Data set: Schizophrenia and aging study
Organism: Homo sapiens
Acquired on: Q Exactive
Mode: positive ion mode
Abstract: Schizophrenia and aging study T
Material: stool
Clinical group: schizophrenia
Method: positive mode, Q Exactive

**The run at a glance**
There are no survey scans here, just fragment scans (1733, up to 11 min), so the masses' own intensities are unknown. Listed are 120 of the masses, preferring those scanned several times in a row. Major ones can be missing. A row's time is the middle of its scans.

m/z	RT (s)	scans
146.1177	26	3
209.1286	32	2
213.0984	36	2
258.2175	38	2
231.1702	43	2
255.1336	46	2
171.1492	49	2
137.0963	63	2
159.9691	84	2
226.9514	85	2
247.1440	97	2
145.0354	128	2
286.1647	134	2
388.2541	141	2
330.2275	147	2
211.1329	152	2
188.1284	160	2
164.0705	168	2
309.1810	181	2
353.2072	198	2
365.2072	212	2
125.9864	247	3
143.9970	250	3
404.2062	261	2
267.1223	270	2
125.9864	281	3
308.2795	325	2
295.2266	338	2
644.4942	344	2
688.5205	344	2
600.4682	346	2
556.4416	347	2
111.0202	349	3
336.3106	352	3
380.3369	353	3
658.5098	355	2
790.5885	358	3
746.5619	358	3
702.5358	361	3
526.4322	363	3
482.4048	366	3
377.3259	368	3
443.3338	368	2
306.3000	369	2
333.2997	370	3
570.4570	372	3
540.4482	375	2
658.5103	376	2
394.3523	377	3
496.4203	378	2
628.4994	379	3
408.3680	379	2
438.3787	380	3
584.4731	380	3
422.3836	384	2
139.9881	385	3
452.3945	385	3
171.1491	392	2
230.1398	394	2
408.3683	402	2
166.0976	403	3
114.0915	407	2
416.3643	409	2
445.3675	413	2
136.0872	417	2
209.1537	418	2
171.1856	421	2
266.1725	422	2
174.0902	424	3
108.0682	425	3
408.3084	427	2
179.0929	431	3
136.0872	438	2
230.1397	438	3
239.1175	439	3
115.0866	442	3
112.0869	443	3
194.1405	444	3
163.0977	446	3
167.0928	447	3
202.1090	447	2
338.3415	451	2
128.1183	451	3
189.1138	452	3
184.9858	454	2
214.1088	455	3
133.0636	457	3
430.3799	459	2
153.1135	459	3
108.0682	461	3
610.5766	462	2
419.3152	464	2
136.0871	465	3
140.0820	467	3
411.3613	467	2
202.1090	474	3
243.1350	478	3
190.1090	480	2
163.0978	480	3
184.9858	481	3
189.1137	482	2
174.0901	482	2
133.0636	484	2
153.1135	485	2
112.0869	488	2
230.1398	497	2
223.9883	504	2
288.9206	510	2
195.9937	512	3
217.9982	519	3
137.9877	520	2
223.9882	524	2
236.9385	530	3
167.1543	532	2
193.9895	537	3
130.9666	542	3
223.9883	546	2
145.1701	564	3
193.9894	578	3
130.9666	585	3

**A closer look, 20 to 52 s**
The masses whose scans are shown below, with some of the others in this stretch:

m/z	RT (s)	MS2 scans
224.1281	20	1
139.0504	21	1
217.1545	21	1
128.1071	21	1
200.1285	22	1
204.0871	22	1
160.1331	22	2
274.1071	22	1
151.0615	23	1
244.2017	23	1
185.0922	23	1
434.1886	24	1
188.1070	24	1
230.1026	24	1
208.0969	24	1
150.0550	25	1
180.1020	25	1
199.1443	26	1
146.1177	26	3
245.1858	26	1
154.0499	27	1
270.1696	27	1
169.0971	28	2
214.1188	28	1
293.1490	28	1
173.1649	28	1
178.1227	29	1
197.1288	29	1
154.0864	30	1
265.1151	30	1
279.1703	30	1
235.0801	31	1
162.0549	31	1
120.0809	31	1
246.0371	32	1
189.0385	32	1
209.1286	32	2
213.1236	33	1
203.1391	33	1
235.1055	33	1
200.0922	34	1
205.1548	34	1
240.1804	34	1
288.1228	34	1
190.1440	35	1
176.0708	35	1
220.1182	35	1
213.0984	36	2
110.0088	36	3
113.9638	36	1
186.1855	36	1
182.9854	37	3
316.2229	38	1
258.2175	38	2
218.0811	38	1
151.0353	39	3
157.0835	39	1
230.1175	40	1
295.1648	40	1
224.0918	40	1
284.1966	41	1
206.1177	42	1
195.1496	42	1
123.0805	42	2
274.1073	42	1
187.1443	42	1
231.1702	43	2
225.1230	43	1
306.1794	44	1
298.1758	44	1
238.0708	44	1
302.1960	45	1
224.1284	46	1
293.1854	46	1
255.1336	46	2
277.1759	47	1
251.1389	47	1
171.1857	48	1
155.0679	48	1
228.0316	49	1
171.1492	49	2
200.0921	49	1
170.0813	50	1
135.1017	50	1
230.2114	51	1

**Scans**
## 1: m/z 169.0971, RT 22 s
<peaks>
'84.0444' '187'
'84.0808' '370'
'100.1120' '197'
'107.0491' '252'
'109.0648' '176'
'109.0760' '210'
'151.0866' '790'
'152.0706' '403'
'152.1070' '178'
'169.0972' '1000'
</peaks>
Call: Ion formula C8H13N2O2+; adduct and structure open. Estimated probability 1.00.
Assigned peaks: 84.0444 = C4H6NO+ (C4H7NO lost); 84.0808 = C5H10N+ (C3H3NO2 lost); 107.0491 = C7H7O+ (CH6N2O lost); 109.0648 = C7H9O+ (CH4N2O lost); 109.0760 = C6H9N2+ (C2H4O2 lost); 151.0866 = C8H11N2O+ (H2O lost); 152.0706 = C8H10NO2+ (NH3 lost); 169.0972 = precursor

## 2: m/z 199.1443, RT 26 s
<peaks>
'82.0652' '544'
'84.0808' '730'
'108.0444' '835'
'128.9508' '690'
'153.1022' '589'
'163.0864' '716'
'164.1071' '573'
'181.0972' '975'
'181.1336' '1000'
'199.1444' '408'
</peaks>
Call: Best ion formula, uncertain: C10H19N2O2+. Estimated probability 0.81.
Assigned peaks: 82.0652 = C5H8N+; 84.0808 = C5H10N+; 108.0444 = C6H6NO+; 153.1022 = C8H13N2O+ (C2H6O lost); 164.1071 = C10H14NO+ (H2O + NH3 lost); 181.1336 = C10H17N2O+ (H2O lost); 199.1444 = precursor

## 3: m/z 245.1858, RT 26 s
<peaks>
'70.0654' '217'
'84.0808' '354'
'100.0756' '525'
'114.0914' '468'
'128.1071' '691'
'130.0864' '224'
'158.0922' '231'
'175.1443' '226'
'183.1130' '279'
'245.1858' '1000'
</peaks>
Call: C12H25N2O3+; most likely C12H24N2O3 as [M+H]+. No structure assigned. Estimated probability 0.92.
Assigned peaks: 70.0654 = C4H8N+; 84.0808 = C5H10N+; 100.0756 = C5H10NO+; 114.0914 = C6H12NO+; 128.1071 = C7H14NO+; 130.0864 = C6H12NO2+; 175.1443 = C8H19N2O2+ (C4H6O lost); 183.1130 = C9H15N2O2+; 245.1858 = precursor
Chance of each structure for C12H24N2O3 [M+H]+: CCCC(=O)NC(CCCCN(C)C)C(=O)O (in silico) (13%); none of these (87%)

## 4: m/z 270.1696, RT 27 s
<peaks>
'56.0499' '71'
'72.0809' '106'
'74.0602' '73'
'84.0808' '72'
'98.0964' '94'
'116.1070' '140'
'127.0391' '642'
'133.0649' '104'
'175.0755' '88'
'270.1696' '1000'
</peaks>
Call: Best ion formula, uncertain: C14H24NO4+. Estimated probability 0.80.
Assigned peaks: 56.0499 = C3H6N+; 72.0809 = C4H10N+; 74.0602 = C3H8NO+; 84.0808 = C5H10N+; 98.0964 = C6H12N+; 116.1070 = C6H14NO+; 127.0391 = C6H7O3+; 133.0649 = C9H9O+; 175.0755 = C11H11O2+; 270.1696 = precursor

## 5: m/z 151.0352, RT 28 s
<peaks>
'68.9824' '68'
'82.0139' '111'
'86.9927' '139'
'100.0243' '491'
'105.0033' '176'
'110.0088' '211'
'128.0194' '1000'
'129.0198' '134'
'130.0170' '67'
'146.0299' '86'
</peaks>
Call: Likely magnesium adduct ion: MgC5H7N2O2+. Estimated probability 0.79.

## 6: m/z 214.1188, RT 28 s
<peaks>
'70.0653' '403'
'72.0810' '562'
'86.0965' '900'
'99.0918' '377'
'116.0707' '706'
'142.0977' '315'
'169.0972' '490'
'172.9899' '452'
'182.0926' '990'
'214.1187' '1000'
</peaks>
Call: C9H16N3O3+; most likely C9H15N3O3 as [M+H]+. No structure assigned. Estimated probability 0.84.
Assigned peaks: 70.0653 = C4H8N+; 72.0810 = C4H10N+; 86.0965 = C5H12N+; 99.0918 = C5H11N2+; 116.0707 = C5H10NO2+ (C4H6N2O lost); 142.0977 = C6H12N3O+ (C3H4O2 lost); 169.0972 = C8H13N2O2+ (CH3NO lost); 182.0926 = C8H12N3O2+ (CH4O lost); 214.1187 = precursor

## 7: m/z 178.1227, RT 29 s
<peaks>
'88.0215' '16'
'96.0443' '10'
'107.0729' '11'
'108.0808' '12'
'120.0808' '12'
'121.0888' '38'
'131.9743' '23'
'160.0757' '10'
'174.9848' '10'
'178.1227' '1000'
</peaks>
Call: Ion formula C11H16NO+; adduct and structure open. Estimated probability 0.98.
Assigned peaks: 96.0443 = C5H6NO+ (C6H10 lost); 107.0729 = C7H9N+•; 108.0808 = C7H10N+ (C4H6O lost); 120.0808 = C8H10N+ (C3H6O lost); 121.0888 = C8H11N+•; 178.1227 = precursor

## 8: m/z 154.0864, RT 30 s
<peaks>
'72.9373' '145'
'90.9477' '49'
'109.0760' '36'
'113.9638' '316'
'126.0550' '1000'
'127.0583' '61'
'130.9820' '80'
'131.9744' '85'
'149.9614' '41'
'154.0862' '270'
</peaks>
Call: Ion formula C8H12NO2+; adduct and structure open. Estimated probability 0.97.
Assigned peaks: 126.0550 = C6H8NO2+ (C2H4 lost); 154.0862 = precursor

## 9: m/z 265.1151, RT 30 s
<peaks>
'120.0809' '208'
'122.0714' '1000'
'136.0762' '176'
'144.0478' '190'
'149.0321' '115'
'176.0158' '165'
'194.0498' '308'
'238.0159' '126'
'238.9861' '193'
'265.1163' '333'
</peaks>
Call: Low-mass fragments fit 136.0762 C8H10NO+, 120.0809 C8H10N+.

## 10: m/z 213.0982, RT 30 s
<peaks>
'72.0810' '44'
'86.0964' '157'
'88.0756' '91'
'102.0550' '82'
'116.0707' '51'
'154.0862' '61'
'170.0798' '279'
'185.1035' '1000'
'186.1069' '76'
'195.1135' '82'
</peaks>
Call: C8H13N4O3+; most likely C8H12N4O3 as [M+H]+. No structure assigned. Estimated probability 0.90. Likely class: Diazines.
Assigned peaks: 72.0810 = C4H10N+; 86.0964 = C5H12N+; 88.0756 = C4H10NO+; 102.0550 = C4H8NO2+; 116.0707 = C5H10NO2+ (C3H3N3O lost); 170.0798 = C6H10N4O2+•; 185.1035 = C7H13N4O2+ (CO lost)
Chance of each structure for C8H12N4O3 [M+H]+: CN(C=O)c1c(N)n(C)c(=O)n(C)c1=O (49%); none of these (51%)

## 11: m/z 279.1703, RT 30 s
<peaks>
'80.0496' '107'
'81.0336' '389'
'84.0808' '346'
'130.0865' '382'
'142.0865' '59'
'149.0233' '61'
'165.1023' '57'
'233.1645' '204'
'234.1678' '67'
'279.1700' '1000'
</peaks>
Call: Ion formula C15H23N2O3+; adduct and structure open. Estimated probability 0.92.
Assigned peaks: 80.0496 = C5H6N+; 81.0336 = C5H5O+; 84.0808 = C5H10N+; 130.0865 = C6H12NO2+; 142.0865 = C7H12NO2+; 149.0233 = C8H5O3+; 165.1023 = C9H13N2O+; 233.1645 = C14H21N2O+ (CH2O2 lost); 279.1700 = precursor

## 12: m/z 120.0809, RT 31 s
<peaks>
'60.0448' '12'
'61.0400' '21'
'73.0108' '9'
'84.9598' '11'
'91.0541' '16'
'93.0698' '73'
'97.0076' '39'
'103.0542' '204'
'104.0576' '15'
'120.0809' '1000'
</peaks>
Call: Ion formula C8H10N+; adduct and structure open. Possibly formed in the source. Estimated probability 0.98.
Assigned peaks: 91.0541 = C7H7+ (CH3N lost); 93.0698 = C7H9+ (HCN lost); 103.0542 = C8H7+ (NH3 lost); 120.0809 = precursor

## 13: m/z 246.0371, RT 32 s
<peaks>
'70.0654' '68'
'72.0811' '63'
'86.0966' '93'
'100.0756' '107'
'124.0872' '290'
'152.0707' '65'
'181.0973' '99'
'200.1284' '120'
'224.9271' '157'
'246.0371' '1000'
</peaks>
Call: Ion formula C10H9NNaO5+; adduct and structure open. Another ion of the same compound would help confirm this.

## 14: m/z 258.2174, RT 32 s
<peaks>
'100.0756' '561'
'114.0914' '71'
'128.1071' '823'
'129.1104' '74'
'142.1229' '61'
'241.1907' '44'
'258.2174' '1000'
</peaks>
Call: C13H28N3O2+; most likely C13H27N3O2 as [M+H]+. No structure assigned. Estimated probability 0.86.
Assigned peaks: 100.0756 = C5H10NO+; 114.0914 = C6H12NO+; 128.1071 = C7H14NO+; 142.1229 = C8H16NO+; 241.1907 = C13H25N2O2+ (NH3 lost); 258.2174 = precursor
Chance of each structure for C13H27N3O2 [M+H]+: CCCC(=O)NCCCCNCCCNC(C)=O (in silico) (12%); CCCC(=O)NCCCNCCCCNC(C)=O (in silico) (7%); none of these (81%)

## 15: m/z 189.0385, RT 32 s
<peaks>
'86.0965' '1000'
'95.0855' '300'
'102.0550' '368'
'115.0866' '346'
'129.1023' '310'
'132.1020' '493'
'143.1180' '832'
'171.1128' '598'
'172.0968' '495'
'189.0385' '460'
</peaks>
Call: Best ion formula, uncertain: C6H6N4NaO2+. Another ion of the same compound would help confirm this. Much of the strong signal is not assigned to this ion.

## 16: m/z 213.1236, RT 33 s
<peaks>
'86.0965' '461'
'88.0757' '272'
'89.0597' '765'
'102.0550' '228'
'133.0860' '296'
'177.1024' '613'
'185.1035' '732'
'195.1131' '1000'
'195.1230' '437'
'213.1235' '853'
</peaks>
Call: C10H17N2O3+; most likely C10H16N2O3 as [M+H]+. No structure assigned. Estimated probability 0.93.
Assigned peaks: 86.0965 = C5H12N+; 88.0757 = C4H10NO+; 89.0597 = C4H9O2+; 102.0550 = C4H8NO2+; 133.0860 = C6H13O3+ (C4H4N2 lost); 177.1024 = C10H13N2O+ (2 H2O lost); 195.1131 = C10H15N2O2+ (H2O lost); 213.1235 = precursor
Chance of each structure for C10H16N2O3 [M+H]+: OCCc1cnc(CCO)c(CCO)n1 (in silico) (13%); none of these (87%)

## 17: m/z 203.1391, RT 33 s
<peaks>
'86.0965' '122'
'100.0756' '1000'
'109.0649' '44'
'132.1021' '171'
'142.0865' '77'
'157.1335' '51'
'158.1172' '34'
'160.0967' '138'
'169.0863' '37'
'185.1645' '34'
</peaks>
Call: C9H19N2O3+; most likely C9H18N2O3 as [M+H]+. No structure assigned. Estimated probability 0.90. Likely class: Carboxylic acids and derivatives.
Assigned peaks: 86.0965 = C5H12N+; 100.0756 = C5H10NO+; 109.0649 = C7H9O+; 132.1021 = C6H14NO2+ (C3H5NO lost); 142.0865 = C7H12NO2+ (C2H7NO lost); 157.1335 = C8H17N2O+ (CH2O2 lost); 160.0967 = C7H14NO3+ (C2H5N lost)
Chance of each structure for C9H18N2O3 [M+H]+: Ala-Leu, CC(C)CC(NC(=O)C(C)N)C(=O)O (11%); Ala-Ile, CCC(C)C(NC(=O)C(C)N)C(=O)O (8%); none of these (81%)

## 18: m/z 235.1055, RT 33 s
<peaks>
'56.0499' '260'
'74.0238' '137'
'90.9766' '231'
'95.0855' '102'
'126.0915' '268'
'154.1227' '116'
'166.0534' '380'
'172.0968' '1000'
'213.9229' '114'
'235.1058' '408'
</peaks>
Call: Appears at about the same time as scan 16, and together they fit one molecule, C10H16N2O3, as [M+H]+ there and [M+Na]+ here. The ion is then C10H16N2NaO3+.
Assigned peaks: 56.0499 = C3H6N+; 74.0238 = C2H4NO2+; 95.0855 = C7H11+; 126.0915 = C7H12NO+; 154.1227 = C9H16NO+ (CNNaO2 lost); 172.0968 = C8H14NO3+ (C2H2NNa lost); 235.1058 = precursor

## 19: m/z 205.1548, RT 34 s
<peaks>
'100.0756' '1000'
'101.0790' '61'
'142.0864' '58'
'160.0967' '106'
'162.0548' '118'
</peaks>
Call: Ion formula C9H21N2O3+; adduct and structure open. Estimated probability 0.98.
Assigned peaks: 100.0756 = C5H10NO+; 142.0864 = C7H12NO2+; 160.0967 = C7H14NO3+ (C2H7N lost)

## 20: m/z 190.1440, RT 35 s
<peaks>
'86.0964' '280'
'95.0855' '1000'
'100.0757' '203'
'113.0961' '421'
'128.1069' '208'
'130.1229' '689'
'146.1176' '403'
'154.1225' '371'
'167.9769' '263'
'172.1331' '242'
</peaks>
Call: C9H20NO3+; most likely C9H19NO3 as [M+H]+. No structure assigned. Estimated probability 0.92.
Assigned peaks: 86.0964 = C5H12N+; 95.0855 = C7H11+; 100.0757 = C5H10NO+ (C4H10O2 lost); 113.0961 = C7H13O+ (C2H7NO2 lost); 128.1069 = C7H14NO+ (C2H6O2 lost); 130.1229 = C7H16NO+ (C2H4O2 lost); 146.1176 = C7H16NO2+ (C2H4O lost); 154.1225 = C9H16NO+ (2 H2O lost); 172.1331 = C9H18NO2+ (H2O lost)

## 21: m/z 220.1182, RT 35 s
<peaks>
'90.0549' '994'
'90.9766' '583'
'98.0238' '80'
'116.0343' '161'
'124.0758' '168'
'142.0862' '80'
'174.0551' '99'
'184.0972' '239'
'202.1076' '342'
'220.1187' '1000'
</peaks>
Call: [M+H]+ of C9H17NO5, probably pantothenic acid, CC(C)(CO)C(O)C(=O)NCCC(=O)O. Estimated probability 0.85. Likely class: Organooxygen compounds.
Assigned peaks: 90.0549 = C3H8NO2+; 98.0238 = C4H4NO2+; 116.0343 = C4H6NO3+ (piece *C(=O)NCCC(=O)O); 124.0758 = C7H10NO+; 142.0862 = C7H12NO2+ (C2H6O3 lost); 184.0972 = C9H14NO3+ (2 H2O lost); 202.1076 = C9H16NO4+ (H2O lost); 220.1187 = precursor
Chance of each structure for C9H17NO5 [M+H]+: pantothenic acid, CC(C)(CO)C(O)C(=O)NCCC(=O)O (85%); none of these (15%)

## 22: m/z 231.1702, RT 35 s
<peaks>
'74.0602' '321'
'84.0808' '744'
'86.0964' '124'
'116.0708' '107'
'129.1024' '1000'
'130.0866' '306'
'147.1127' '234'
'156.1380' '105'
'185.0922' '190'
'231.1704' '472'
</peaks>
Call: C11H23N2O3+; most likely C11H22N2O3 as [M+H]+. No structure assigned. Estimated probability 0.93. Likely class: Carboxylic acids and derivatives.
Assigned peaks: 74.0602 = C3H8NO+; 84.0808 = C5H10N+; 86.0964 = C5H12N+; 116.0708 = C5H10NO2+; 129.1024 = C6H13N2O+; 130.0866 = C6H12NO2+; 147.1127 = C6H15N2O2+ (C5H8O lost); 156.1380 = C9H18NO+ (C2H5NO2 lost); 231.1704 = precursor
Chance of each structure for C11H22N2O3 [M+H]+: 6-amino-2-(3-methylbutanoylamino)hexanoic acid, CC(C)CC(=O)NC(CCCCN)C(=O)O (11%); none of these (89%)

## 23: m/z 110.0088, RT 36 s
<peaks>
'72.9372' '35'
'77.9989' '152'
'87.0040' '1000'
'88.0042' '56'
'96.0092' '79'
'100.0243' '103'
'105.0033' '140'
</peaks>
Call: Likely magnesium adduct ion: MgC3H4NO2+. Estimated probability 0.94.

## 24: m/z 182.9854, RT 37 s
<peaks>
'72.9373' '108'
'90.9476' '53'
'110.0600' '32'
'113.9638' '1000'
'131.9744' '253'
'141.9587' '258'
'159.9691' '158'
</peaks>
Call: Reads as inorganic or metal-containing ion. Estimated probability 0.80.

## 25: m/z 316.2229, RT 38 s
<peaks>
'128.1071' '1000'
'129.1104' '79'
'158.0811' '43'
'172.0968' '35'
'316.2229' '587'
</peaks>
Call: C15H30N3O4+; most likely C15H29N3O4 as [M+H]+. No structure assigned. Estimated probability 0.90. Likely class: Fatty Acyls.
Assigned peaks: 128.1071 = C7H14NO+; 158.0811 = C7H12NO3+; 316.2229 = precursor
Chance of each structure for C15H29N3O4 [M+H]+: CCCC(=O)NCCCNCCCCNC(=O)CCC(=O)O (in silico) (10%); CC(C)C(=O)NCCCNCCCCNC(=O)CCC(=O)O (in silico) (7%); none of these (83%)

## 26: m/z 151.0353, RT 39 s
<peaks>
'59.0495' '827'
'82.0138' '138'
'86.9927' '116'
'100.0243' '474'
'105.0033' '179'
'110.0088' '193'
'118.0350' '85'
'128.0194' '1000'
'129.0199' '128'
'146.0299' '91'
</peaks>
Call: Likely magnesium adduct ion: MgC5H7N2O2+. A better scan would help confirm this. Estimated probability 0.77.

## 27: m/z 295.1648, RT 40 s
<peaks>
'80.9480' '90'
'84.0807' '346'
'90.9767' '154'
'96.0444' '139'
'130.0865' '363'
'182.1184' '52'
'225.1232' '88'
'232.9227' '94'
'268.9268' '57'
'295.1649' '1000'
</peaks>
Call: C15H23N2O4+; most likely C15H22N2O4 as [M+H]+. No structure assigned. A better scan would help confirm this. Estimated probability 0.74.
Assigned peaks: 84.0807 = C5H10N+; 96.0444 = C5H6NO+; 130.0865 = C6H12NO2+; 182.1184 = C10H16NO2+; 225.1232 = C11H17N2O3+ (C4H6O lost); 295.1649 = precursor

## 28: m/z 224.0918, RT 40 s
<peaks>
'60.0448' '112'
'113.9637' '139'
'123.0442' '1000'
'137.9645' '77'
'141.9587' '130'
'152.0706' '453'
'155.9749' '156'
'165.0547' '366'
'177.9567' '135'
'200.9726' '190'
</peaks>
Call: Ion formula C11H14NO4+; adduct and structure open. Estimated probability 1.00.
Assigned peaks: 60.0448 = C2H6NO+; 123.0442 = C7H7O2+; 152.0706 = C8H10NO2+ (C3H4O2 lost); 165.0547 = C9H9O3+ (C2H5NO lost)

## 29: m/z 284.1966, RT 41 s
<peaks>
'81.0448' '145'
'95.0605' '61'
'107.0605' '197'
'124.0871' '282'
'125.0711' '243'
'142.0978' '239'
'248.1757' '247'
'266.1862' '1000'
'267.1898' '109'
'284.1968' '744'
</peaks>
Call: C14H26N3O3+; most likely C14H25N3O3 as [M+H]+. No structure assigned. Estimated probability 0.98.
Assigned peaks: 81.0448 = C4H5N2+; 95.0605 = C5H7N2+; 107.0605 = C6H7N2+; 124.0871 = C6H10N3+; 125.0711 = C6H9N2O+; 142.0978 = C6H12N3O+; 248.1757 = C14H22N3O+ (2 H2O lost); 266.1862 = C14H24N3O2+ (H2O lost); 284.1968 = precursor
Chance of each structure for C14H25N3O3 [M+H]+: CCCCCC(O)CC(=O)NC(CO)Cc1cnc[nH]1 (in silico) (7%); CCC(O)CCCCC(=O)NC(CO)Cc1cnc[nH]1 (in silico) (3%); O=C(CCCCCCCO)NC(CO)Cc1cnc[nH]1 (in silico) (3%); none of these (87%)

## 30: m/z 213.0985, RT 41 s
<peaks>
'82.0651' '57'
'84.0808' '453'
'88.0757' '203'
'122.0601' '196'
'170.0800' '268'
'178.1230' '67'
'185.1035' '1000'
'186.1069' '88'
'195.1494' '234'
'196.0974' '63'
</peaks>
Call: C8H13N4O3+; most likely C8H12N4O3 as [M+H]+. No structure assigned. Estimated probability 0.88. Likely class: Diazines. A better scan would help confirm this.
Assigned peaks: 82.0651 = C5H8N+; 84.0808 = C5H10N+; 88.0757 = C4H10NO+; 122.0601 = C7H8NO+ (CH5N3O2 lost); 170.0800 = C6H10N4O2+•; 185.1035 = C7H13N4O2+ (CO lost)
Chance of each structure for C8H12N4O3 [M+H]+: CN(C=O)c1c(N)n(C)c(=O)n(C)c1=O (34%); none of these (66%)

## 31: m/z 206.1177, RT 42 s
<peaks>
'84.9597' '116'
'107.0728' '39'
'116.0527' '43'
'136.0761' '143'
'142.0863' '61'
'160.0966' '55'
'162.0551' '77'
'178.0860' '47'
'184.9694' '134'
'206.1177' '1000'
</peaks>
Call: Best ion formula, uncertain: C12H16NO2+.

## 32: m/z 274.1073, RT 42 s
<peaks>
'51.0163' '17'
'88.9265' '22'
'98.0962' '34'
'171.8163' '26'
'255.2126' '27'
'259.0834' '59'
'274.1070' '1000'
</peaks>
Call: Best ion formula, uncertain: C15H16NO4+.

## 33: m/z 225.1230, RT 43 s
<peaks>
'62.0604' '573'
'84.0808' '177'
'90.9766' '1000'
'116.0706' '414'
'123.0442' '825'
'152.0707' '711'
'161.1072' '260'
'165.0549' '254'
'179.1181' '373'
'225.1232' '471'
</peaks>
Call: Best ion formula, uncertain: C11H17N2O3+. Estimated probability 0.57.
Assigned peaks: 62.0604 = C2H8NO+; 84.0808 = C5H10N+; 116.0706 = C5H10NO2+; 123.0442 = C7H7O2+; 152.0707 = C8H10NO2+ (C3H7NO lost); 161.1072 = C10H13N2+ (CH2O2 + H2O lost); 165.0549 = C9H9O3+ (C2H8N2 lost); 179.1181 = C10H15N2O+ (CH2O2 lost); 225.1232 = precursor

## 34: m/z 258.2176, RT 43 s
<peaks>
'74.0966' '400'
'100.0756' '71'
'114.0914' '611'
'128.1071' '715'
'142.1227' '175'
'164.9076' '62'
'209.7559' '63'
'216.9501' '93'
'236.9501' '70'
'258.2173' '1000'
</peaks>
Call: C13H28N3O2+; most likely C13H27N3O2 as [M+H]+. No structure assigned. Estimated probability 0.87.
Assigned peaks: 74.0966 = C4H12N+; 100.0756 = C5H10NO+; 114.0914 = C6H12NO+; 128.1071 = C7H14NO+; 142.1227 = C8H16NO+; 258.2173 = precursor

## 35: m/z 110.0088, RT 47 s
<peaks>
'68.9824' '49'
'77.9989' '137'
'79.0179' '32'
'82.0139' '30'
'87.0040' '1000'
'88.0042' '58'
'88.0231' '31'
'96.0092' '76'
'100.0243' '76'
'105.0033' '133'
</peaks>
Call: Likely magnesium adduct ion: MgC3H4NO2+. Estimated probability 0.94.

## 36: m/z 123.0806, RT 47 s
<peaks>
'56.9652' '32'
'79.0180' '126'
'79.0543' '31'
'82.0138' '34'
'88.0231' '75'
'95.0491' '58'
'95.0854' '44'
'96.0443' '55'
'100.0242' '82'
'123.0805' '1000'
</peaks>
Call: C8H11O+; most likely C8H10O as [M+H]+. No structure assigned.

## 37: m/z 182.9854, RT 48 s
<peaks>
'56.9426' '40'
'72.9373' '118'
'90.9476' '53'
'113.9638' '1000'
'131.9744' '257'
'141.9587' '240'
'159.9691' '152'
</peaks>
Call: Reads as inorganic or metal-containing ion. Estimated probability 0.80.

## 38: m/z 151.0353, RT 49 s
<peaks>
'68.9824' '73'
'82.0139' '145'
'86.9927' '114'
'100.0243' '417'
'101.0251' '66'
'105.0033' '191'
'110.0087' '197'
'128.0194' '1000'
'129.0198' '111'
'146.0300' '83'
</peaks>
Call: Likely magnesium adduct ion: MgC5H7N2O2+. Estimated probability 0.79.

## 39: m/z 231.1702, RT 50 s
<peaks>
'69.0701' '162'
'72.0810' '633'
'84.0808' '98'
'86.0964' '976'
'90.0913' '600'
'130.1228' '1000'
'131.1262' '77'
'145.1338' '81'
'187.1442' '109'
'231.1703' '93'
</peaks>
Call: C11H23N2O3+; most likely C11H22N2O3 as [M+H]+. No structure assigned. Estimated probability 0.93. Likely class: Carboxylic acids and derivatives. A better scan would help confirm this.
Assigned peaks: 69.0701 = C5H9+; 72.0810 = C4H10N+; 84.0808 = C5H10N+; 86.0964 = C5H12N+; 90.0913 = C4H12NO+; 130.1228 = C7H16NO+; 145.1338 = C7H17N2O+ (C4H6O2 lost); 187.1442 = C9H19N2O2+ (C2H4O lost); 231.1703 = precursor
Chance of each structure for C11H22N2O3 [M+H]+: Valylleucine, CC(C)CC(NC(=O)C(N)C(C)C)C(=O)O (12%); ValylIsoleucine, CCC(C)C(NC(=O)C(N)C(C)C)C(=O)O (8%); none of these (80%)

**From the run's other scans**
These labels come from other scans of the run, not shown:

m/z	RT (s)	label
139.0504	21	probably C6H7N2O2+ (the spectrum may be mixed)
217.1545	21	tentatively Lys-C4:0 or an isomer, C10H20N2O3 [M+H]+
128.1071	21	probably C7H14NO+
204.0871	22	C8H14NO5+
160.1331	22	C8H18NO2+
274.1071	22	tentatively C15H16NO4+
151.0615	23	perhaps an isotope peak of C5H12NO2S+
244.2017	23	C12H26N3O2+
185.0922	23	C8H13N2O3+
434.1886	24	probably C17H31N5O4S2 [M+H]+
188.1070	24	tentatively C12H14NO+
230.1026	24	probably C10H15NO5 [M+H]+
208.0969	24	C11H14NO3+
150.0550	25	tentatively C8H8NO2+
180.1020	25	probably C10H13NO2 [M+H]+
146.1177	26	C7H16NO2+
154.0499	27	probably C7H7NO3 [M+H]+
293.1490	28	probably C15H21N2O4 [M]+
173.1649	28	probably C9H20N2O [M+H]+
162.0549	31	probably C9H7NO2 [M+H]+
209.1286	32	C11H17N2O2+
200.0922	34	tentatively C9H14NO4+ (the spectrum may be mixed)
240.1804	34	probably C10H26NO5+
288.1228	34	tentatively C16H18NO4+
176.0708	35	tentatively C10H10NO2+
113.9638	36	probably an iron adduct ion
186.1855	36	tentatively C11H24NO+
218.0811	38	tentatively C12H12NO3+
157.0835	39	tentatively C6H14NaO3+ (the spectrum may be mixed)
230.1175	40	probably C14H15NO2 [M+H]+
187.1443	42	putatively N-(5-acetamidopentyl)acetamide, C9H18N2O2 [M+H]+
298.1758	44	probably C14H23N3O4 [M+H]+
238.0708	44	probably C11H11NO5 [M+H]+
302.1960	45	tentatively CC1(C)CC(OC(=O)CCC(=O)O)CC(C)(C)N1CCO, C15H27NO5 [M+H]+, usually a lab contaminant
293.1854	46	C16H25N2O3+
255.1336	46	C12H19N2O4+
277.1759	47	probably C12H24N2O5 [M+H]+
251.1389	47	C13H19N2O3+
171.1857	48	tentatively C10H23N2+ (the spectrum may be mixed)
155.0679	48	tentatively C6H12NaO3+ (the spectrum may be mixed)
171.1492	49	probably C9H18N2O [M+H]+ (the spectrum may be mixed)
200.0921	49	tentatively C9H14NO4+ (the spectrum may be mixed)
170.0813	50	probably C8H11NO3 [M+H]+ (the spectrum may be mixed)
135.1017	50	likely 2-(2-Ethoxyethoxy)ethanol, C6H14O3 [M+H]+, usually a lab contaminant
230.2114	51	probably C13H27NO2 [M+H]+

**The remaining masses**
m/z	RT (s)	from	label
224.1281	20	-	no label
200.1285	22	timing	probably [M+H-NH3]+ of the molecule that gives 217.1545 (tentatively Lys-C4:0 or an isomer)
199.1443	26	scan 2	tentatively C10H19N2O2+
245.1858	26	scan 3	probably C12H24N2O3 [M+H]+
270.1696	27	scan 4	tentatively C14H24NO4+
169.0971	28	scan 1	C8H13N2O2+
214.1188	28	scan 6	probably C9H15N3O3 [M+H]+
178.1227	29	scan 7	C11H16NO+
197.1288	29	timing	probably [M+NH4]+ of the molecule that gives 180.1020 (C10H13NO2)
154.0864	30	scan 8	C8H12NO2+
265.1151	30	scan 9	no label
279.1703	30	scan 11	C15H23N2O3+
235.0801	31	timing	probably [M+Na]+ of the molecule that gives 213.0984 (C8H12N4O3)
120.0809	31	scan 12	probably C8H10N+
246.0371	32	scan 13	probably C10H9NNaO5+
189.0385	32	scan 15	tentatively C6H6N4NaO2+ (the spectrum may be mixed)
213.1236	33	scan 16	probably C10H16N2O3 [M+H]+
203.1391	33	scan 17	probably C9H18N2O3 [M+H]+
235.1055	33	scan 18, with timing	probably [M+Na]+ of the molecule that gives 213.1236 (C10H16N2O3)
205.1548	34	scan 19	C9H21N2O3+
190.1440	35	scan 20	probably C9H19NO3 [M+H]+
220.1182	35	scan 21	likely pantothenic acid, C9H17NO5 [M+H]+
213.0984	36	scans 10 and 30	probably C8H12N4O3 [M+H]+
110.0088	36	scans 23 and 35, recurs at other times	probably a magnesium adduct ion (perhaps background, or a peak's tail)
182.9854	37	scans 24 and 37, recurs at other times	probably an inorganic or metal-containing ion (perhaps background, or a peak's tail)
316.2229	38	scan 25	probably C15H29N3O4 [M+H]+
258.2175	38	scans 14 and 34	probably C13H27N3O2 [M+H]+
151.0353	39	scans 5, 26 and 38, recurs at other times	probably a magnesium adduct ion (perhaps background, or a peak's tail)
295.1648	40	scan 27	probably C15H22N2O4 [M+H]+
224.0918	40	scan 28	C11H14NO4+
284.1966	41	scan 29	probably C14H25N3O3 [M+H]+
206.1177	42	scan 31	tentatively C12H16NO2+
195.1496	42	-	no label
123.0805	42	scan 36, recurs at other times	probably C8H10O [M+H]+ (perhaps background, or a peak's tail)
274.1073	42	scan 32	tentatively C15H16NO4+
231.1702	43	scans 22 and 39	probably C11H22N2O3 [M+H]+
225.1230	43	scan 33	tentatively C11H17N2O3+
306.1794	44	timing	probably [M+Na]+ of the molecule that gives 284.1966 (C14H25N3O3)
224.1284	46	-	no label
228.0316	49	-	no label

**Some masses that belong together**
- At 21 s, 2 masses probably come from one molecule, tentatively Lys-C4:0 or an isomer (C10H20N2O3): 217.1545 [M+H]+ and 200.1285 [M+H-NH3]+.
- At 25 s, 2 masses probably come from one molecule, C10H13NO2: 180.1020 [M+H]+ and 197.1288 [M+NH4]+.
- At 33 s, 2 masses probably come from one molecule, C10H16N2O3: 213.1236 [M+H]+ and 235.1055 [M+Na]+.
- At 36 s, 2 masses probably come from one molecule, C8H12N4O3: 213.0984 [M+H]+ and 235.0801 [M+Na]+.
- At 41 s, 2 masses probably come from one molecule, C14H25N3O3: 284.1966 [M+H]+ and 306.1794 [M+Na]+.